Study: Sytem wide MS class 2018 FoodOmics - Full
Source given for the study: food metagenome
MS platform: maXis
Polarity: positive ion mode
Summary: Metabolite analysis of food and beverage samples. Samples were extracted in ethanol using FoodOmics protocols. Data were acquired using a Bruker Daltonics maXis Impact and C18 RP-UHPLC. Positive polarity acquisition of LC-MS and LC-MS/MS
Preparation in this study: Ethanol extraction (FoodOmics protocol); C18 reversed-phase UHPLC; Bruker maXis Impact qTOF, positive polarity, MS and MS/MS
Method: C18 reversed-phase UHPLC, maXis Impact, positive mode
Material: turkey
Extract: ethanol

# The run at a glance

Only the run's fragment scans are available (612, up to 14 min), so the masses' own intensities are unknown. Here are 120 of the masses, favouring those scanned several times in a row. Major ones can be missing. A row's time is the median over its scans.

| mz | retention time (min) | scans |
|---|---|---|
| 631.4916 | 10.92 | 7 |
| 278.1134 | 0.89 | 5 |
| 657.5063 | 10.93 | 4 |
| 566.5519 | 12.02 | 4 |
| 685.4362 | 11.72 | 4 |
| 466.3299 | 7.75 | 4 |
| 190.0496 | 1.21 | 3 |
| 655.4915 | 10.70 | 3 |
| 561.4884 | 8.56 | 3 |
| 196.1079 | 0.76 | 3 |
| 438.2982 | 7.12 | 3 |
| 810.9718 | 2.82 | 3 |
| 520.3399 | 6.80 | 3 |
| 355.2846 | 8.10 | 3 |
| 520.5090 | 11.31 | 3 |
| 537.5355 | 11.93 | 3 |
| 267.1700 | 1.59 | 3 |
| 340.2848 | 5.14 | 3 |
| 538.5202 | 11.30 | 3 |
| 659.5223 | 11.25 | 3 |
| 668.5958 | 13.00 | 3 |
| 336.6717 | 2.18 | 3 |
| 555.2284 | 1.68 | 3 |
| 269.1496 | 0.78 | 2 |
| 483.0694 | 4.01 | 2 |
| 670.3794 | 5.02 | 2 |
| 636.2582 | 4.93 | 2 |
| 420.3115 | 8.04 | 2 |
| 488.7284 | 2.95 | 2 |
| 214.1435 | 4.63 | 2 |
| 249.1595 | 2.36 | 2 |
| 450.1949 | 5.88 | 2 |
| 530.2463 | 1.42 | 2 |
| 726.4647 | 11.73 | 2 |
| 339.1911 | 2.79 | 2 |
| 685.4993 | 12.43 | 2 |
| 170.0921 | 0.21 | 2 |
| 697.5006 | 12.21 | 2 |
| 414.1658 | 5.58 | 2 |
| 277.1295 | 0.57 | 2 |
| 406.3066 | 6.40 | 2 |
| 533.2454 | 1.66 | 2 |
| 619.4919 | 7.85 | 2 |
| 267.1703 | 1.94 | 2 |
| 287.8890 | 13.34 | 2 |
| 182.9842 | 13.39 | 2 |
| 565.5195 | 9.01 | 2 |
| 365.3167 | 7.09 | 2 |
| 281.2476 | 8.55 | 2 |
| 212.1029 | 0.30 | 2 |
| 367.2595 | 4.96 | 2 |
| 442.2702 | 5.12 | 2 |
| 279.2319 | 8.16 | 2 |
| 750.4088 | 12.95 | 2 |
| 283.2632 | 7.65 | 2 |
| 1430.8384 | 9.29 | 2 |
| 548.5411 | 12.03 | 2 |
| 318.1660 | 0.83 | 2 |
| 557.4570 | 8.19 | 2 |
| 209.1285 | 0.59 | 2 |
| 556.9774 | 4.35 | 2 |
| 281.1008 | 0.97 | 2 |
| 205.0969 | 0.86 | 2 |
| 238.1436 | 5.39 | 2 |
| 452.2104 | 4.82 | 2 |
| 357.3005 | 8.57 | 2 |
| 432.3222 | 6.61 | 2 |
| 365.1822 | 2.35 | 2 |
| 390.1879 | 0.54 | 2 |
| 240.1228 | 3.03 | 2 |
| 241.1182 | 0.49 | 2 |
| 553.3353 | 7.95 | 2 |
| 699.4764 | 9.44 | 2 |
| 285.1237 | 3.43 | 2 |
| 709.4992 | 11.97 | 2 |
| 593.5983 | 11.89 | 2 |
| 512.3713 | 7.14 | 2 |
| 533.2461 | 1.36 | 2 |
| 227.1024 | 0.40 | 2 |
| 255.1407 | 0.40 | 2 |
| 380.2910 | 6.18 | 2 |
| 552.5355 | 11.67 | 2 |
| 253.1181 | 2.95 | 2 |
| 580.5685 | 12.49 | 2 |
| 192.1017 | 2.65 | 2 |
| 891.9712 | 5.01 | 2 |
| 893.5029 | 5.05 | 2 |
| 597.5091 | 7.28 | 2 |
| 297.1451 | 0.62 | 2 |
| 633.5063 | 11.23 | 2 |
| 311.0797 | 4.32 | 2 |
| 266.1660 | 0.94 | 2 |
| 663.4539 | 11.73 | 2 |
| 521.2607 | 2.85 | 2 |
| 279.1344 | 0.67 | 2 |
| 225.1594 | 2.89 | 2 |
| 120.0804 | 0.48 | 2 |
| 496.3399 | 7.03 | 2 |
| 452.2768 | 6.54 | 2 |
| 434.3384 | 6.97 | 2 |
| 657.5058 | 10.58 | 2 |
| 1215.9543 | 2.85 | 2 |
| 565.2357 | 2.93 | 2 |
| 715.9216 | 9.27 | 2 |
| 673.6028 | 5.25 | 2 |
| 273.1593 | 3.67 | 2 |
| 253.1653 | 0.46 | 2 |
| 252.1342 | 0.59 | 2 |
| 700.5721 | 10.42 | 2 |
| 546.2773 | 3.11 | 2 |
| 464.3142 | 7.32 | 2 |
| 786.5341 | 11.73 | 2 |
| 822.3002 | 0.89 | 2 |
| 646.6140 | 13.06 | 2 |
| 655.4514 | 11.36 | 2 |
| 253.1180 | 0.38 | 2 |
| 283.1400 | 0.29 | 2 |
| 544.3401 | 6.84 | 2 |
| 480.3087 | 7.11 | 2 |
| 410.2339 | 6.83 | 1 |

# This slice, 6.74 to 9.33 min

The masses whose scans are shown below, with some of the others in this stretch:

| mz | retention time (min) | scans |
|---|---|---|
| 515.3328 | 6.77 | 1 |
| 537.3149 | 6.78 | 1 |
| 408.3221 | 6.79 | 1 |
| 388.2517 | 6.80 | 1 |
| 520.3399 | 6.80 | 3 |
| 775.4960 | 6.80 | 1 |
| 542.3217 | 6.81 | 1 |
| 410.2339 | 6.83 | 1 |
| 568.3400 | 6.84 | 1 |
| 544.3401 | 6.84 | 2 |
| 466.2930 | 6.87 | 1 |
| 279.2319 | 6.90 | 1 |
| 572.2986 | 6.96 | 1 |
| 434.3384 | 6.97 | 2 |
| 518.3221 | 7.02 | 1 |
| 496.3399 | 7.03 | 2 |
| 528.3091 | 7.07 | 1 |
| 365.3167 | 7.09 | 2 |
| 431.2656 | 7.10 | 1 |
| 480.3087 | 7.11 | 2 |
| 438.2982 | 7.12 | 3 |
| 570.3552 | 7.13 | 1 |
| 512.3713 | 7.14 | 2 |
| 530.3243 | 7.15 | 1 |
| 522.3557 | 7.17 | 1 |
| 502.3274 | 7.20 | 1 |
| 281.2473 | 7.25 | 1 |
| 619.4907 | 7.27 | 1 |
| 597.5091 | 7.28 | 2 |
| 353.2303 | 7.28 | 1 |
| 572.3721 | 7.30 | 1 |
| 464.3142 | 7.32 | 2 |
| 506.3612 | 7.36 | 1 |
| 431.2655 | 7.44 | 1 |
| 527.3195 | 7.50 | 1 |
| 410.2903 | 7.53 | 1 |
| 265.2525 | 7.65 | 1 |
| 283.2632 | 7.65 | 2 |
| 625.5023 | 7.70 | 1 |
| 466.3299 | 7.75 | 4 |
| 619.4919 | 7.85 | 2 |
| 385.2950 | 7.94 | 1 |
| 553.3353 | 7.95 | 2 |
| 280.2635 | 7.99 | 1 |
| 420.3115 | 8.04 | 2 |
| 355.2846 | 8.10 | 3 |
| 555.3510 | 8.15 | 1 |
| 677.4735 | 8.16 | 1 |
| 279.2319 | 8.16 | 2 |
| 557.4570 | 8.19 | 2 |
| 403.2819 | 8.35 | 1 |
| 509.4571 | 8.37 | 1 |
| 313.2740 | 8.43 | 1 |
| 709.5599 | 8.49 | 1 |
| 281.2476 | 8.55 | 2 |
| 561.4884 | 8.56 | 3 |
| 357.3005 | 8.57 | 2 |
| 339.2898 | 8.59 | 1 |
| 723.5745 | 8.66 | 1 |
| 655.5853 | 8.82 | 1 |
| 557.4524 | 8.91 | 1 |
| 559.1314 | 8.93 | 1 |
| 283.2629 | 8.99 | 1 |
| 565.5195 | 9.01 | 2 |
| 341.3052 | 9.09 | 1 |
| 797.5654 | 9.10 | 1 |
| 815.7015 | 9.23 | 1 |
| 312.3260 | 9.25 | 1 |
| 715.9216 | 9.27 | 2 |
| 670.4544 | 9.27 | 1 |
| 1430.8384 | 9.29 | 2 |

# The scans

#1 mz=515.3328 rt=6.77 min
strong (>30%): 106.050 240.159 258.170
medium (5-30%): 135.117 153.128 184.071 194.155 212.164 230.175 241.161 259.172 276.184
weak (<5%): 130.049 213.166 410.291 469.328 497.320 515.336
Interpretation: Ion formula C26H47N2O8+; adduct and structure open. Confidence 1.00. Class: Macrolides and analogues.
Peak formulas, by exact mass: 106.050 C3H8NO3+; 130.049 C5H8NO3+; 135.117 C10H15+; 153.128 C10H17O+; 212.164 C12H22NO2+; 230.175 C12H24NO3+; 240.159 C13H22NO3+; 258.170 C13H24NO4+; 410.291 C23H40NO5+ loss of C3H7NO3; 469.328 C25H45N2O6+ loss of CH2O2; 497.320 C26H45N2O7+ loss of H2O; 515.336 C26H47N2O8+ (precursor)

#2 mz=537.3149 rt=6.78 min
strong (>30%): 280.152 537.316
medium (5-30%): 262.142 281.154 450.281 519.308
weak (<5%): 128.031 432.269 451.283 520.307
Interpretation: Ion formula C26H46N2NaO8+; adduct and structure open. Confidence 0.99. Class: Macrolides and analogues.
Peak formulas, by exact mass: 128.031 C3H7NNaO3+; 262.142 C13H21NNaO3+; 280.152 C13H23NNaO4+; 450.281 C23H41NNaO6+ loss of C3H5NO2; 537.316 C26H46N2NaO8+ (precursor)

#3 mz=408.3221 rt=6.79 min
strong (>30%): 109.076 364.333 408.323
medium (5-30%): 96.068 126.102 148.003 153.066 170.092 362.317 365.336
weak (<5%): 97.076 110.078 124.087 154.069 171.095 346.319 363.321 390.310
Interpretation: Likely formula C23H41N3O3 ([M+H]+, ion C23H42N3O3+). Confidence 0.99. Class: Carboxylic acids and derivatives.
Chance of each structure for C23H41N3O3 [M+H]+: CCCCCCCCCCCCCCCC(=O)NC(Cc1cncn1C)C(=O)O (in silico): 0.22; other: 0.78
Peak formulas, by exact mass: 97.076 C5H9N2+; 109.076 C6H9N2+; 124.087 C6H10N3+; 126.102 C6H12N3+; 153.066 C7H9N2O2+; 170.092 C7H12N3O2+; 346.319 C22H40N3+ loss of CH2O3; 362.317 C22H40N3O+ loss of CH2O2; 364.333 C22H42N3O+ loss of CO2; 390.310 C23H40N3O2+ loss of H2O; 408.323 C23H42N3O3+ (precursor)

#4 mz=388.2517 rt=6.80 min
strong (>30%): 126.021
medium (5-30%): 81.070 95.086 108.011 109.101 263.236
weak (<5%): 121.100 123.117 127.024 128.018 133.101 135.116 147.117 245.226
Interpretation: FA 18:2 amide of taurine, C20H37NO4S, [M+H]+ (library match). Belongs to N-acyl amide.
Peak formulas, by exact mass: 81.070 C6H9+; 95.086 C7H11+; 108.011 C2H6NO2S+; 109.101 C8H13+; 121.100 C9H13+; 123.117 C9H15+; 126.021 C2H8NO3S+; 133.101 C10H13+; 135.116 C10H15+; 147.117 C11H15+; 245.226 C18H29+; 263.236 C18H31O+ loss of C2H7NO3S

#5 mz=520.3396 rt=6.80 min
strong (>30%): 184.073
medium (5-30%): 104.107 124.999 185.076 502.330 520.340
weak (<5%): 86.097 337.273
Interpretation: LPC 18:2, C26H50NO7P, [M+H]+; lysophosphatidylcholine by its class-specific fragments.
Peak formulas, by exact mass: 104.107 C5H14NO+; 124.999 C2H6O4P+; 184.073 C5H15NO4P+; 502.330 C26H49NO6P+ loss of H2O; 520.340 C26H51NO7P+ (precursor)

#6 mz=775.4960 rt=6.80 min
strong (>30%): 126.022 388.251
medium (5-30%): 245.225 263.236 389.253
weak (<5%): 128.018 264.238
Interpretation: Elutes with scan 4, and together they fit one molecule, C20H37NO4S, as [M+H]+ there and [2M+H]+ here. A weak lead: FA 18:2 amide of taurine, C20H37NO4S, [2M+H]+. Another ion of the same compound would help confirm this. Confidence 0.66.
Peak formulas, by exact mass: 126.022 C2H8NO3S+; 245.225 C18H29+; 263.236 C18H31O+; 388.251 C20H38NO4S+

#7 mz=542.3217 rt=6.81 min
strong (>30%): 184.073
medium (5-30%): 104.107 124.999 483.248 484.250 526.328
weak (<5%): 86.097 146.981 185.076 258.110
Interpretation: Elutes with scan 5, and together they fit one molecule, C26H50NO7P, as [M+H]+ there and [M+Na]+ here. That would make the ion C26H50NNaO7P+.
Peak formulas, by exact mass: 104.107 C5H14NO+; 483.248 C23H41NaO7P+ loss of C3H9N

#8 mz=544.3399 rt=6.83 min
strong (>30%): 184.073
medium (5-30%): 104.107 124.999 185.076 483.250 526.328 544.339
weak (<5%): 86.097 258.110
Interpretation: [M+H]+ of LPC 20:4, C28H50NO7P (rule-based lipid annotation).
Peak formulas, by exact mass: 86.097 C5H12N+; 104.107 C5H14NO+; 124.999 C2H6O4P+; 184.073 C5H15NO4P+; 526.328 C28H49NO6P+ loss of H2O; 544.339 C28H51NO7P+ (precursor)

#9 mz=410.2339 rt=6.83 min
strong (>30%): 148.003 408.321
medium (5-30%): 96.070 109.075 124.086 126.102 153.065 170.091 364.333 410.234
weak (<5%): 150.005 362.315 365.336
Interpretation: Comes out with scan 4, and together they fit one molecule, C20H37NO4S, as [M+H]+ there and [M+Na]+ here. A weak lead: FA 18:2 amide of taurine, C20H37NO4S, [M+Na]+. Confidence 0.50.

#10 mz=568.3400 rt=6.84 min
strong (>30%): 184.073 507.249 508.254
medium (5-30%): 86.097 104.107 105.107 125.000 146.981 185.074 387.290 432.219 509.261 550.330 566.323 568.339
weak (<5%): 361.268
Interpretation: Likely the lipid LPC 22:6 (C30H50NO7P, [M+H]+). A better scan would help confirm this. Confidence 0.79.
Peak formulas, by exact mass: 86.097 C5H12N+; 104.107 C5H14NO+; 125.000 C2H6O4P+; 184.073 C5H15NO4P+; 387.290 C25H39O3+ loss of C5H12NO4P; 568.339 C30H51NO7P+ (precursor)

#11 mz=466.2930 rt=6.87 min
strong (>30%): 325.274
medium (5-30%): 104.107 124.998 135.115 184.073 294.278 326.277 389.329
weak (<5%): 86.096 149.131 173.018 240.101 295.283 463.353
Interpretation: Ion formula C22H45NO7P+; adduct and structure open. Confidence 1.00. Class: Glycerophospholipids.
Peak formulas, by exact mass: 86.096 C5H12N+; 104.107 C5H14NO+; 184.073 C5H15NO4P+; 294.278 C19H36NO+ loss of C3H9O6P; 325.274 C20H37O3+ loss of C2H8NO4P

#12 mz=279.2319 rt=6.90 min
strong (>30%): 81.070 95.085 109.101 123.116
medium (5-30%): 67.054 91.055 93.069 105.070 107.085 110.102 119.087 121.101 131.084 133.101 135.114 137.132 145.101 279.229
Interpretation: Likely the lipid FA 18:3 (C18H30O2, [M+H]+). Confidence 0.81.
Peak formulas, by exact mass: 67.054 C5H7+; 81.070 C6H9+ loss of C12H22O2; 91.055 C7H7+ loss of C11H24O2; 93.069 C7H9+ loss of C11H22O2; 95.085 C7H11+ loss of C11H20O2; 105.070 C8H9+ loss of C10H22O2; 107.085 C8H11+ loss of C10H20O2; 109.101 C8H13+ loss of C10H18O2; 121.101 C9H13+ loss of C9H18O2; 123.116 C9H15+ loss of C9H16O2; 133.101 C10H13+ loss of C8H18O2; 137.132 C10H17+ loss of C8H14O2; 145.101 C11H13+; 279.229 C18H31O2+ (precursor)

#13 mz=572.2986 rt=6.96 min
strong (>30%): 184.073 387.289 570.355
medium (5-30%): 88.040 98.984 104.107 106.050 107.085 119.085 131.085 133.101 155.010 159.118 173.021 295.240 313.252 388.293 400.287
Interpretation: A weak lead: LPS 22:5, C28H46NO9P, [M+H]+. Confidence 0.55.
Peak formulas, by exact mass: 88.040 C3H6NO2+; 98.984 H4O4P+; 104.107 C5H14NO+; 106.050 C3H8NO3+; 107.085 C8H11+; 119.085 C9H11+; 131.085 C10H11+; 133.101 C10H13+; 155.010 C3H8O5P+; 173.021 C3H10O6P+; 184.073 C5H15NO4P+; 313.252 C22H33O+; 387.289 C25H39O3+ loss of C3H8NO6P

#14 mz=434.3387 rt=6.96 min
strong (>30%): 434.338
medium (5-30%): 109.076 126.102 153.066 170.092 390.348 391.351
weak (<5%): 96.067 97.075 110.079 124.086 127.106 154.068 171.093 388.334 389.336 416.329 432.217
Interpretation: Likely formula C25H43N3O3 ([M+H]+, ion C25H44N3O3+). Confidence 0.99. Class: Carboxylic acids and derivatives.
Peak formulas, by exact mass: 97.075 C5H9N2+; 109.076 C6H9N2+; 124.086 C6H10N3+; 126.102 C6H12N3+; 153.066 C7H9N2O2+; 170.092 C7H12N3O2+; 390.348 C24H44N3O+ loss of CO2; 434.338 C25H44N3O3+ (precursor)

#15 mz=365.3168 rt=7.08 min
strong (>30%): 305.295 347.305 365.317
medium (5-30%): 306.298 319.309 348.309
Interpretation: Likely formula C22H40N2O2 ([M+H]+, ion C22H41N2O2+). Confidence 0.97.
Peak formulas, by exact mass: 305.295 C20H37N2+ loss of C2H4O2; 319.309 C21H39N2+ loss of CH2O2; 347.305 C22H39N2O+ loss of H2O; 365.317 C22H41N2O2+ (precursor)

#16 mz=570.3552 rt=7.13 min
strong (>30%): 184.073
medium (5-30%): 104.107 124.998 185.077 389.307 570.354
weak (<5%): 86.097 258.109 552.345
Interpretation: LPC 22:5, C30H52NO7P, [M+H]+; lysophosphatidylcholine by its class-specific fragments. Double-bond position and branching are not determined.
Peak formulas, by exact mass: 104.107 C5H14NO+; 184.073 C5H15NO4P+; 552.345 C30H51NO6P+ loss of H2O; 570.354 C30H53NO7P+ (precursor)

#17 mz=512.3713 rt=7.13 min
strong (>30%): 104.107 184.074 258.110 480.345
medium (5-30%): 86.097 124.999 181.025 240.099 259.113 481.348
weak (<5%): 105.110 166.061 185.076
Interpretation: Likely formula C25H54NO7P ([M+H]+, ion C25H55NO7P+). Confidence 0.99. Class: Glycerophospholipids.
Chance of each structure for C25H54NO7P [M+H]+: 1-O-(2-methoxyhexadecyl)-glycerol-3-phosphocholine, CCCCCCCCCCCCCCC(COCC(O)COP(=O)([O-])OCC[N+](C)(C)C)OC: 0.23; CCCCCCCCCCCCCCCC(OC)OCC(O)COP(=O)([O-])OCC[N+](C)(C)C (in silico): 0.13; other: 0.64
Peak formulas, by exact mass: 86.097 C5H12N+; 104.107 C5H14NO+; 124.999 C2H6O4P+; 181.025 C5H10O5P+; 184.074 C5H15NO4P+; 240.099 C8H19NO5P+; 258.110 C8H21NO6P+; 480.345 C24H51NO6P+ loss of CH4O

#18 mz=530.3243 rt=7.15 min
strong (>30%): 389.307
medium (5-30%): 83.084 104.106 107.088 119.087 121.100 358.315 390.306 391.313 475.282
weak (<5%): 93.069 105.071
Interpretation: lysophosphatidylethanolamine; LPE 22:4; C27H48NO7P; [M+H]+.
Peak formulas, by exact mass: 83.084 C6H11+; 121.100 C9H13+; 475.282 C24H44O7P+ loss of C3H5N

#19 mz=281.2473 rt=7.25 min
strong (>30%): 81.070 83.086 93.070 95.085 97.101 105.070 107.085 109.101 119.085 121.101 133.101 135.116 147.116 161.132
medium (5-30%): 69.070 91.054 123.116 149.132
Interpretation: Ion formula C18H33O2+; adduct and structure open. Confidence 1.00. Class: Fatty Acyls.
Peak formulas, by exact mass: 69.070 C5H9+; 81.070 C6H9+; 83.086 C6H11+ loss of C12H22O2; 91.054 C7H7+; 93.070 C7H9+ loss of C11H24O2; 95.085 C7H11+ loss of C11H22O2; 97.101 C7H13+ loss of C11H20O2; 105.070 C8H9+; 107.085 C8H11+ loss of C10H22O2; 109.101 C8H13+ loss of C10H20O2; 119.085 C9H11+; 121.101 C9H13+ loss of C9H20O2; 123.116 C9H15+ loss of C9H18O2; 133.101 C10H13+; 135.116 C10H15+ loss of C8H18O2; 147.116 C11H15+; 149.132 C11H17+ loss of C7H16O2

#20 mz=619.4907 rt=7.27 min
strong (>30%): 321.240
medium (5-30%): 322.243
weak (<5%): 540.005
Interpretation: Ion formula probably C36H68NaO6+. Confidence 0.82.
Peak formulas, by exact mass: 321.240 C18H34NaO3+

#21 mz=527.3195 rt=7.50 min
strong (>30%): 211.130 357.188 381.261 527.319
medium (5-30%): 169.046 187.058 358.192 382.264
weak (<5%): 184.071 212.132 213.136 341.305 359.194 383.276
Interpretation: Likely Rha-C10-C10, CCCCCCCC(CC(=O)O)OC(=O)CC(CCCCCCC)OC1OC(C)C(O)C(O)C1O or a close isomer (C26H48O9, [M+Na]+). Confidence 0.81. Class: Fatty Acyls.
Peak formulas, by exact mass: 187.058 C6H12NaO5+; 211.130 C10H20NaO3+; 341.305 C21H41O3+ loss of C5H7NaO6; 357.188 C16H30NaO7+ loss of C10H18O2; 381.261 C20H38NaO5+ loss of C6H10O4; 383.276 C20H40NaO5+ loss of C6H8O4; 527.319 C26H48NaO9+ (precursor)

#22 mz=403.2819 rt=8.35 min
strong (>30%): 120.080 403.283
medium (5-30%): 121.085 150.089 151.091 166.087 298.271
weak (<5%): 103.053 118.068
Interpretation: By mass alone: 120.080 C8H10N+, 103.053 C8H7+.

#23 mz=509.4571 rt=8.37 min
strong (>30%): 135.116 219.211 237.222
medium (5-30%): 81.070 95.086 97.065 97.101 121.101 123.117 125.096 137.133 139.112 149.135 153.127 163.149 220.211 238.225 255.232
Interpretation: Ion formula C32H61O4+; adduct and structure open. Confidence 1.00. Class: Fatty Acyls.
Peak formulas, by exact mass: 81.070 C6H9+; 97.065 C6H9O+; 97.101 C7H13+; 121.101 C9H13+; 123.117 C9H15+; 125.096 C8H13O+; 135.116 C10H15+; 137.133 C10H17+; 139.112 C9H15O+; 153.127 C10H17O+; 163.149 C12H19+; 219.211 C16H27+; 255.232 C16H31O2+

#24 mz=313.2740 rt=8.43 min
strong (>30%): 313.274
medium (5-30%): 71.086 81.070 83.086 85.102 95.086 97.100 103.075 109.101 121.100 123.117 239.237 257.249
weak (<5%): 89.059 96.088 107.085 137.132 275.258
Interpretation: A weak lead: MG 16:0, C19H38O4, [M+H-H2O]+. Confidence 0.67.
Peak formulas, by exact mass: 71.086 C5H11+; 81.070 C6H9+; 83.086 C6H11+; 85.102 C6H13+; 95.086 C7H11+; 97.100 C7H13+; 103.075 C5H11O2+; 107.085 C8H11+; 109.101 C8H13+; 121.100 C9H13+; 123.117 C9H15+ loss of C10H22O3; 137.132 C10H17+ loss of C9H20O3; 239.237 C16H31O+ loss of C3H6O2; 275.258 C16H35O3+ loss of C3H2; 313.274 C19H37O3+ (precursor)

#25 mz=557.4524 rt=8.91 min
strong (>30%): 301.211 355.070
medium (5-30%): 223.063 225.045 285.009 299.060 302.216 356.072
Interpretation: Ion formula probably C31H61N2O6+. A better scan would help confirm this.

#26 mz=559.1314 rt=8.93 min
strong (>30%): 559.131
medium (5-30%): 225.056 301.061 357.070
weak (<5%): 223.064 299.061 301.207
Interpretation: Reads as siloxane background ion. A better scan would help confirm this. Confidence 0.93.

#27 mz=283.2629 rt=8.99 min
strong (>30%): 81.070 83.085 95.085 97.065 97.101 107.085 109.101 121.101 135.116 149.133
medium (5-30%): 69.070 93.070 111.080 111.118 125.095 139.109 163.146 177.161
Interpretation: Likely formula C18H34O2 ([M+H]+, ion C18H35O2+). Confidence 0.85. Class: Fatty Acyls.
Peak formulas, by exact mass: 69.070 C5H9+; 81.070 C6H9+; 83.085 C6H11+; 93.070 C7H9+; 95.085 C7H11+ loss of C11H24O2; 97.065 C6H9O+ loss of C12H26O; 97.101 C7H13+ loss of C11H22O2; 107.085 C8H11+; 109.101 C8H13+ loss of C10H22O2; 111.080 C7H11O+ loss of C11H24O; 121.101 C9H13+; 135.116 C10H15+; 149.133 C11H17+

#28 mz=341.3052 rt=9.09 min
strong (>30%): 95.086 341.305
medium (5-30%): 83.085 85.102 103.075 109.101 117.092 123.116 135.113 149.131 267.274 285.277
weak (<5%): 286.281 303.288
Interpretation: A weak lead: MG 18:0, C21H42O4, [M+H-H2O]+. This spectrum alone may not be enough to confirm it. Confidence 0.52.
Peak formulas, by exact mass: 83.085 C6H11+; 85.102 C6H13+; 95.086 C7H11+; 103.075 C5H11O2+; 109.101 C8H13+; 123.116 C9H15+; 303.288 C18H39O3+ loss of C3H2; 341.305 C21H41O3+ (precursor)

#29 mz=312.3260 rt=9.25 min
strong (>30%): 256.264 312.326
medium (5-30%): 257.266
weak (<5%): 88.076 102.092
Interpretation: Likely formula C20H41NO ([M+H]+, ion C20H42NO+). Confidence 0.98.
Chance of each structure for C20H41NO [M+H]+: Palmitamide, N-isobutyl-, CCCCCCCCCCCCCCCC(=O)NCC(C)C: 0.09; N-butylhexadecanamide, CCCCCCCCCCCCCCCC(=O)NCCCC: 0.08; other: 0.83
Peak formulas, by exact mass: 102.092 C5H12NO+; 256.264 C16H34NO+ loss of C4H8; 312.326 C20H42NO+ (precursor)

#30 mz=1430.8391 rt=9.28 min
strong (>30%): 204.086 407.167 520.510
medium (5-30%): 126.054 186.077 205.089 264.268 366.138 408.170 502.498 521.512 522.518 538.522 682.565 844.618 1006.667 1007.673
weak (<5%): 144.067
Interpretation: Likely formula C68H123N3O28 ([M+H]+, ion C68H124N3O28+). Confidence 0.98. Class: Sphingolipids.
Chance of each structure for C68H123N3O28 [M+H]+: Forssman d18:1/16:0, CCCCCCCCCCCCCC=CC(O)C(COC1OC(CO)C(OC2OC(CO)C(OC3OC(CO)C(O)C(OC4OC(CO)C(O)C(OC5OC(CO)C(O)C(O)C5NC(C)=O)C4NC(C)=O)C3O)C(O)C2O)C(O)C1O)NC(=O)CCCCCCCCCCCCCCC: 0.19; i-Forssman d18:1/16:0, CCCCCCCCCCCCCC=CC(O)C(COC1OC(CO)C(OC2OC(CO)C(O)C(OC3OC(CO)C(O)C(OC4OC(CO)C(O)C(OC5OC(CO)C(O)C(O)C5NC(C)=O)C4NC(C)=O)C3O)C2O)C(O)C1O)NC(=O)CCCCCCCCCCCCCCC: 0.17; CCCCCCCCCCCCCC=CC(O)C(COC1OC(CO)C(OC2OC(CO)C(OC3OC(CO)C(O)C(OC4OC(COC5OC(CO)C(O)C(O)C5NC(C)=O)C(O)C(O)C4NC(C)=O)C3O)C(O)C2O)C(O)C1O)NC(=O)CCCCCCCCCCCCCCC: 0.04; other: 0.60
Peak formulas, by exact mass: 126.054 C6H8NO2+; 204.086 C8H14NO5+; 264.268 C18H34N+; 366.138 C14H24NO10+; 407.167 C16H27N2O10+; 502.498 C34H64NO+; 1006.667 C52H96NO17+

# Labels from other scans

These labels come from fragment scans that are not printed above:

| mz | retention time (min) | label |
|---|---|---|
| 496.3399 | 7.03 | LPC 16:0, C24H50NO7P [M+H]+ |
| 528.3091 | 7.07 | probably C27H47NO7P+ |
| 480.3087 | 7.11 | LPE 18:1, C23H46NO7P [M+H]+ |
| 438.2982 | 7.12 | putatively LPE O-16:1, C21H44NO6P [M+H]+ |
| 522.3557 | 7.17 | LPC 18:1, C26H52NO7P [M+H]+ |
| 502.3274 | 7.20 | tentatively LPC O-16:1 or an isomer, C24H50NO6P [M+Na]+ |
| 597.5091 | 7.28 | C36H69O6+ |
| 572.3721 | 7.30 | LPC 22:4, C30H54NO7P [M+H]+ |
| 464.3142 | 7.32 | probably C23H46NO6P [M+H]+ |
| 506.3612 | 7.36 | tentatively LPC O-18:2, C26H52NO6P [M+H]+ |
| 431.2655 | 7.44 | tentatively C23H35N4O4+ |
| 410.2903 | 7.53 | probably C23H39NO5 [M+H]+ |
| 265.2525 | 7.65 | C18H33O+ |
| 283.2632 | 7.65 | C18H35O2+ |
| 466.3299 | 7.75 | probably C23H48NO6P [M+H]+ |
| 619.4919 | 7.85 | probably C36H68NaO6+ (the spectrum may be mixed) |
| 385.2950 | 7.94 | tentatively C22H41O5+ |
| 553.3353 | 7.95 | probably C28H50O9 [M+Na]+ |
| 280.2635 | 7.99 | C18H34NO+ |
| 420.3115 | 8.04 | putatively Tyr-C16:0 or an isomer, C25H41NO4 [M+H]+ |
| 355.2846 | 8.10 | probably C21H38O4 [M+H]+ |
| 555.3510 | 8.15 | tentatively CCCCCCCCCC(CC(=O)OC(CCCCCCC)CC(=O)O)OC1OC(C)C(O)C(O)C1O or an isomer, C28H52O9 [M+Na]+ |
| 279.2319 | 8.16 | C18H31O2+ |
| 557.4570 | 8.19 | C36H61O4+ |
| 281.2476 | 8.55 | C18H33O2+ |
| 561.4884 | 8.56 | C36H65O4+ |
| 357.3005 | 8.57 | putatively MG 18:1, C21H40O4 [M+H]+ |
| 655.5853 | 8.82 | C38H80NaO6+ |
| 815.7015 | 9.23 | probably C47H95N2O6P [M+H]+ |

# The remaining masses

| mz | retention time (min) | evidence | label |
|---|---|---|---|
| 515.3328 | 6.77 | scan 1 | C26H47N2O8+ |
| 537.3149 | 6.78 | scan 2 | C26H46N2NaO8+ |
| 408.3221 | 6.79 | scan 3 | probably C23H41N3O3 [M+H]+ |
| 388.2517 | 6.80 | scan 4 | putatively FA 18:2 amide of taurine, C20H37NO4S [M+H]+ |
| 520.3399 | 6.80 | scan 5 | LPC 18:2, C26H50NO7P [M+H]+ |
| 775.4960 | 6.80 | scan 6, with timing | probably [2M+H]+ of the molecule that gives 388.2517 (putatively FA 18:2 amide of taurine) |
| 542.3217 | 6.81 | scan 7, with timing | probably [M+Na]+ of the molecule that gives 520.3399 (LPC 18:2) |
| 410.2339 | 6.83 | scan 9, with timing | probably [M+Na]+ of the molecule that gives 388.2517 (putatively FA 18:2 amide of taurine) |
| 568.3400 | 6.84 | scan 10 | likely LPC 22:6, C30H50NO7P [M+H]+ |
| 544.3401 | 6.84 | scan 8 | LPC 20:4, C28H50NO7P [M+H]+ |
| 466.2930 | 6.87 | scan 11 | C22H45NO7P+ |
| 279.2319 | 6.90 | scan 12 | likely FA 18:3, C18H30O2 [M+H]+ |
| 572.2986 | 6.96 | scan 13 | tentatively LPS 22:5, C28H46NO9P [M+H]+ |
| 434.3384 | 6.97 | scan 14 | probably C25H43N3O3 [M+H]+ |
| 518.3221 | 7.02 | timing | probably [M+Na]+ of the molecule that gives 496.3399 (LPC 16:0) |
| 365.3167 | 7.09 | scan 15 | probably C22H40N2O2 [M+H]+ |
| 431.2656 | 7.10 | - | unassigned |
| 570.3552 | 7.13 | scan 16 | LPC 22:5, C30H52NO7P [M+H]+ |
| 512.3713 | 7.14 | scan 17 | probably C25H54NO7P [M+H]+ |
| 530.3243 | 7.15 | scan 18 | LPE 22:4, C27H48NO7P [M+H]+ |
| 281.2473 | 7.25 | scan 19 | C18H33O2+ |
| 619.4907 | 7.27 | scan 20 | tentatively C36H68NaO6+ |
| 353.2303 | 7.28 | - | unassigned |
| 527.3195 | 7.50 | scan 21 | likely Rha-C10-C10 or an isomer, C26H48O9 [M+Na]+ |
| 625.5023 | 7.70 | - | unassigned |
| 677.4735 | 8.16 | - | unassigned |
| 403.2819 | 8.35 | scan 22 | unassigned |
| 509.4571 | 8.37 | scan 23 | C32H61O4+ |
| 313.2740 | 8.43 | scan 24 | tentatively MG 16:0, C19H38O4 [M+H-H2O]+ |
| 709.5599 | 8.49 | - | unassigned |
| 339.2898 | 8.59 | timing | probably [M+H-H2O]+ of the molecule that gives 357.3005 (putatively MG 18:1) |
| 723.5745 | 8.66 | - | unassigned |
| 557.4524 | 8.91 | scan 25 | tentatively C31H61N2O6+ |
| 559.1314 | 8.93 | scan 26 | probably a siloxane background ion |
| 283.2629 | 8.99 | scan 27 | probably C18H34O2 [M+H]+ |
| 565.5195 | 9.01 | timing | probably [2M+H]+ of the molecule that gives 283.2629 (C18H34O2) |
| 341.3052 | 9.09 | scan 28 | tentatively MG 18:0, C21H42O4 [M+H-H2O]+ |
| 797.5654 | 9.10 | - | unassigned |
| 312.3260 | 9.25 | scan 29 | probably C20H41NO [M+H]+ |
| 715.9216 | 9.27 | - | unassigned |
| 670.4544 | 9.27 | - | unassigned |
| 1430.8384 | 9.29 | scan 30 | probably C68H123N3O28 [M+H]+ |

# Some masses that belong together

- At 6.80 min, 3 masses probably come from one molecule, putatively FA 18:2 amide of taurine (C20H37NO4S): 388.2517 [M+H]+, 410.2339 [M+Na]+ and 775.4960 [2M+H]+.
- At 6.80 min, 2 masses probably come from one molecule, LPC 18:2 (C26H50NO7P): 520.3399 [M+H]+ and 542.3217 [M+Na]+.
- At 7.03 min, 2 masses probably come from one molecule, LPC 16:0 (C24H50NO7P): 496.3399 [M+H]+ and 518.3221 [M+Na]+.
- At 8.57 min, 2 masses probably come from one molecule, putatively MG 18:1 (C21H40O4): 357.3005 [M+H]+ and 339.2898 [M+H-H2O]+.
- At 8.99 min, 2 masses probably come from one molecule, C18H34O2: 283.2629 [M+H]+ and 565.5195 [2M+H]+.